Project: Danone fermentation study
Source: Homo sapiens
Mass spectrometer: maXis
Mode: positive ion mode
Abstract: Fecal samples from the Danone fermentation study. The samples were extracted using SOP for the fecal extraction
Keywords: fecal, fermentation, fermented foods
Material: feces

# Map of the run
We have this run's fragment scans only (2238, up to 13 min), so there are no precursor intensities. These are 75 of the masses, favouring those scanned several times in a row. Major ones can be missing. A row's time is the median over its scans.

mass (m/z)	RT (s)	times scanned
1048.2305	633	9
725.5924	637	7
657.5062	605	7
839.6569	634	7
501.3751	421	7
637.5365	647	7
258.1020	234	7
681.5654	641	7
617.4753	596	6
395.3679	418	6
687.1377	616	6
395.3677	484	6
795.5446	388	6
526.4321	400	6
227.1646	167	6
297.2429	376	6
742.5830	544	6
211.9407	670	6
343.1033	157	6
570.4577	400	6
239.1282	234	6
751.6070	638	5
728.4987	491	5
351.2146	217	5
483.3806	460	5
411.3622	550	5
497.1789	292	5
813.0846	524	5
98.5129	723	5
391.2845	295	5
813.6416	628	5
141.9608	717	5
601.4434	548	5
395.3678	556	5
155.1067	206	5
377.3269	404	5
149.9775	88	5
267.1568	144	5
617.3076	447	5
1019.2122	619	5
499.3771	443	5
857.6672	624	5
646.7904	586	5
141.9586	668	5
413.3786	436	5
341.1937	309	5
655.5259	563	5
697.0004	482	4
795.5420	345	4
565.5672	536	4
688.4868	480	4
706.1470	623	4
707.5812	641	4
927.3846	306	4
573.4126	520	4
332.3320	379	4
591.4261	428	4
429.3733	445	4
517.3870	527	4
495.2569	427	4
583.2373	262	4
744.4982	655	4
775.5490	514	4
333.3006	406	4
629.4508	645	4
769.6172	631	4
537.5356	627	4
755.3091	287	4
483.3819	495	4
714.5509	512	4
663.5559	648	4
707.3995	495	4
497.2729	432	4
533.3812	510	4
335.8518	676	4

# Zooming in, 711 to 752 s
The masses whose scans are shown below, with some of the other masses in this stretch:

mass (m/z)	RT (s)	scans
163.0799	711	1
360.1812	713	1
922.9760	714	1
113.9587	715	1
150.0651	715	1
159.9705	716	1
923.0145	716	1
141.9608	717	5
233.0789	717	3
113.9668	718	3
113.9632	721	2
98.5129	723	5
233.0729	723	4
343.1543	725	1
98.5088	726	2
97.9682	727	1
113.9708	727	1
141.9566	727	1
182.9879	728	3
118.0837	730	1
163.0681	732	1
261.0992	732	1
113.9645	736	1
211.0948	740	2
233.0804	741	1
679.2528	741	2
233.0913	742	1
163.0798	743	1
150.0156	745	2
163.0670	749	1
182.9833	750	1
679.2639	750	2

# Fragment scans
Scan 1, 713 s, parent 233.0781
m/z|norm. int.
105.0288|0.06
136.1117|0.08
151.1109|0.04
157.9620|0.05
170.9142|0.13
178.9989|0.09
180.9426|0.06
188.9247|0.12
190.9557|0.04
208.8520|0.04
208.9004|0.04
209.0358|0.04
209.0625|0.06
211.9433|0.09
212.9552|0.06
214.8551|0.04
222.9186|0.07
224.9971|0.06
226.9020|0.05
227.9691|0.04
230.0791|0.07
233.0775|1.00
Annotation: Composition C11H14NaO4+; not identified further. Another ion of the same compound would help confirm this.

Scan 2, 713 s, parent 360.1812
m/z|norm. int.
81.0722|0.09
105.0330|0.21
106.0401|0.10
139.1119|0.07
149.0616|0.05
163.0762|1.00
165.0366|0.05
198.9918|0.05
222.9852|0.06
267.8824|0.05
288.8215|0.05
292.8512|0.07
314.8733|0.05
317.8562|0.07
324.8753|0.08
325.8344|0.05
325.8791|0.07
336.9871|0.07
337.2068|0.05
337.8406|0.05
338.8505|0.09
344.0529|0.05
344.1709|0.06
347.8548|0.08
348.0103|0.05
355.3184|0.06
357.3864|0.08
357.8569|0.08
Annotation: Best ion formula, uncertain: C20H26NO5+.

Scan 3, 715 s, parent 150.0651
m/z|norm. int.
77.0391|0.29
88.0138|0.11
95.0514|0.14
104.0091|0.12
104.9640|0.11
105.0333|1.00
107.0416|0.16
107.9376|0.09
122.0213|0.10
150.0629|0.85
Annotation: Best ion formula, uncertain: C7H8N3O+. A better scan would help confirm this.

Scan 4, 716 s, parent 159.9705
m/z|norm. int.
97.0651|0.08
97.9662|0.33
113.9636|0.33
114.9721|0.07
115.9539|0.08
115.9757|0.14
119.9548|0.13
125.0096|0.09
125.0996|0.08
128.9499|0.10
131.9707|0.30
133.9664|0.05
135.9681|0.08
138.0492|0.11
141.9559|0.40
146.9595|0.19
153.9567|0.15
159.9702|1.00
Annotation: Likely inorganic or metal-containing ion. Confidence 0.80.

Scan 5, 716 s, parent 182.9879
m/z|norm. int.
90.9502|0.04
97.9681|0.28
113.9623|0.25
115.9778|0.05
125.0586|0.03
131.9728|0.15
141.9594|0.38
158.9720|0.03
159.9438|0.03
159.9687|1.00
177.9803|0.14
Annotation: Likely inorganic or metal-containing ion. Confidence 0.80.

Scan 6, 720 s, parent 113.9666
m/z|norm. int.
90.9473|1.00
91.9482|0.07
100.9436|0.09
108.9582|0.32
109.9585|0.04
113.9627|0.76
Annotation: Likely inorganic or metal-containing ion. A better scan would help confirm this. Confidence 0.59.

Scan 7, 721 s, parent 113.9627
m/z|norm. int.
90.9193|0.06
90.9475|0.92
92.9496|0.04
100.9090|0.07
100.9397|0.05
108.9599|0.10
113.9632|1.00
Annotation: Likely inorganic or metal-containing ion. Confidence 0.80.

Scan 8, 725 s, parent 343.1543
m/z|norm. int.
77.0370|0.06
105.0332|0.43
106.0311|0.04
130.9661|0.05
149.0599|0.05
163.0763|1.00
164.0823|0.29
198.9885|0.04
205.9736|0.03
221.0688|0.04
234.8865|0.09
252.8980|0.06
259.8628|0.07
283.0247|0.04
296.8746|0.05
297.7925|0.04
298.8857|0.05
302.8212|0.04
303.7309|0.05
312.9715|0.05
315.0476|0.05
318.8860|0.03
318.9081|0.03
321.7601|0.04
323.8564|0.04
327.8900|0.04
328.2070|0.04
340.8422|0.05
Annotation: Best ion formula, uncertain: C20H23O5+. A better scan would help confirm this.

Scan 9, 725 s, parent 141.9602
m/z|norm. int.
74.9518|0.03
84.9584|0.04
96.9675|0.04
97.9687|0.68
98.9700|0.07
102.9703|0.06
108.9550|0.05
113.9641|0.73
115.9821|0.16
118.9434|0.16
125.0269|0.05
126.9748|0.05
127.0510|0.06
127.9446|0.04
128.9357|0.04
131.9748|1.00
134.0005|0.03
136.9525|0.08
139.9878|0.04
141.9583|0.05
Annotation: Likely inorganic or metal-containing ion. Confidence 0.80.

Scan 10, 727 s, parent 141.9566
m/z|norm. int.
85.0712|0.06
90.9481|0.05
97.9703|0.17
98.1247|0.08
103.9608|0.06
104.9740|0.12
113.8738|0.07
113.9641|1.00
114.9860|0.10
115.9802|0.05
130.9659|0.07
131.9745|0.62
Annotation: Likely inorganic or metal-containing ion. A better scan would help confirm this. Confidence 0.76.

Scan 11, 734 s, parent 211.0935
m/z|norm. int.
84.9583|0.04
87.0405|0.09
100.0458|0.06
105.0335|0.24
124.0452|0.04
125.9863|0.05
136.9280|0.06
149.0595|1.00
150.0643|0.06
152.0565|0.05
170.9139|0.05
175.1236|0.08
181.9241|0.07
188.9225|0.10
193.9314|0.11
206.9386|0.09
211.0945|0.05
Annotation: Best ion formula, uncertain: C9H16NaO4+. A better scan would help confirm this.

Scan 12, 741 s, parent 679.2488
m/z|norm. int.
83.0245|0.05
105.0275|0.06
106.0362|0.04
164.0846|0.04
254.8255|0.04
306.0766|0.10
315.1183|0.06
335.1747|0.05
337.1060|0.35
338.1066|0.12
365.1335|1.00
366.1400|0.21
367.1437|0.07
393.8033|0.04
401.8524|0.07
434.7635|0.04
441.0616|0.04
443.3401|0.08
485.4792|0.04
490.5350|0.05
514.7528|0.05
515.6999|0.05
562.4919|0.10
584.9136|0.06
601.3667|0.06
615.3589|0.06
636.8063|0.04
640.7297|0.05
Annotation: Best ion formula, uncertain: C35H35N8O5S+. A better scan would help confirm this. Confidence 0.71.
Assigned peaks: 83.0245: C3H3N2O+; 164.0846: C5H14N3OS+
Chance of each structure for C35H34N8O5S [M+H]+: [C-]#[N+]C(=Cc1cc2c(s1)-c1ccc(N(C)CCOC(=O)NCc3ccc(COc4nc(N)nc5nc[nH]c45)cc3)cc1C2(C)C)C(=O)OC, p=0.13; COC(=O)C(C#N)=Cc1cc2c(s1)-c1ccc(N(C)CCOC(=O)NCc3ccc(COc4nc(N)nc5nc[nH]c45)cc3)cc1C2(C)C, p=0.08; something else, p=0.79

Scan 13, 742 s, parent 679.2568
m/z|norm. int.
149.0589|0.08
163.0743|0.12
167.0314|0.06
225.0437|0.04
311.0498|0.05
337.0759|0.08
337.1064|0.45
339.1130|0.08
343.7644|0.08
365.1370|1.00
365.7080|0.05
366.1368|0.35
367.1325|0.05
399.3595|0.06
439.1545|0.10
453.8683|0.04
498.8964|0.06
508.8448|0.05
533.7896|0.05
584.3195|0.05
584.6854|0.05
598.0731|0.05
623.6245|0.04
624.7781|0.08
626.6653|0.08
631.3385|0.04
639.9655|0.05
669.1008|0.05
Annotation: Formula candidates: C31H44NaO15+, score 0.14. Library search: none.

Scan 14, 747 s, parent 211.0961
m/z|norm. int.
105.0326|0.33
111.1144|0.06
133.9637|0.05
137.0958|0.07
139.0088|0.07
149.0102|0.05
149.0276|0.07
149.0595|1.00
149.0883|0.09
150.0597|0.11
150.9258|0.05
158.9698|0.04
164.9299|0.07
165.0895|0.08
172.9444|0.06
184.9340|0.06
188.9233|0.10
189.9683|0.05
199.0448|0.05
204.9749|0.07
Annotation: Likely 2-(2-Hydroxyethoxy)ethyl benzoate, O=C(OCCOCCO)c1ccccc1 (C11H14O4, [M+H]+). A better scan would help confirm this. Confidence 0.71.
Assigned peaks: 105.0326: C7H5O+ benzoyl; 137.0958: C9H13O+ (C2H2O3 lost); 149.0595: C9H9O2+ (C2H6O2 lost)
Chance of each structure for C11H14O4 [M+H]+: 2-(2-Hydroxyethoxy)ethyl benzoate, O=C(OCCOCCO)c1ccccc1, p=0.71; something else, p=0.29

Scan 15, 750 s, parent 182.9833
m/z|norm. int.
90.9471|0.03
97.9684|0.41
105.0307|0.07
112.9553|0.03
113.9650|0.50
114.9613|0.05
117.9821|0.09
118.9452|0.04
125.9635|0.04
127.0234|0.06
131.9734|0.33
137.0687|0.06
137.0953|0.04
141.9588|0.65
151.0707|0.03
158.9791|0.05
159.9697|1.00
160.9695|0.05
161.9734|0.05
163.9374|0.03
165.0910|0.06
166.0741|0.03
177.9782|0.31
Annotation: Likely inorganic or metal-containing ion. Confidence 0.80.

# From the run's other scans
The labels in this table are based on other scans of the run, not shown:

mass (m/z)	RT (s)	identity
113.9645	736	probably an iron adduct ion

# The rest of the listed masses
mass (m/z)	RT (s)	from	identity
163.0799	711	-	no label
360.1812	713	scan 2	tentatively C20H26NO5+
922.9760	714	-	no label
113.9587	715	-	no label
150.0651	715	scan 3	tentatively C7H8N3O+
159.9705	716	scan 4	probably an inorganic or metal-containing ion
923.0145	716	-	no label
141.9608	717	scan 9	probably an inorganic or metal-containing ion
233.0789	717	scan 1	probably C11H14NaO4+
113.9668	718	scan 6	probably an inorganic or metal-containing ion
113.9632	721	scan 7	probably an inorganic or metal-containing ion
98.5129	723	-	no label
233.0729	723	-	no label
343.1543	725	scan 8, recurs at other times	tentatively C20H23O5+ (perhaps background, or a peak's tail)
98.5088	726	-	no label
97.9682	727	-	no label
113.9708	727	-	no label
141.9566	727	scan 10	probably an inorganic or metal-containing ion
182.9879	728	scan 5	probably an inorganic or metal-containing ion
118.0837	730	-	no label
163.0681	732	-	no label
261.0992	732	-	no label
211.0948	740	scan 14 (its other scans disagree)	likely 2-(2-Hydroxyethoxy)ethyl benzoate, C11H14O4 [M+H]+, usually a lab contaminant
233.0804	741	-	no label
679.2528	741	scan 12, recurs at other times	tentatively C35H35N8O5S+ (perhaps background, or a peak's tail)
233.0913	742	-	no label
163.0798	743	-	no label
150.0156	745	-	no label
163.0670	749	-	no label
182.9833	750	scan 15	probably an inorganic or metal-containing ion
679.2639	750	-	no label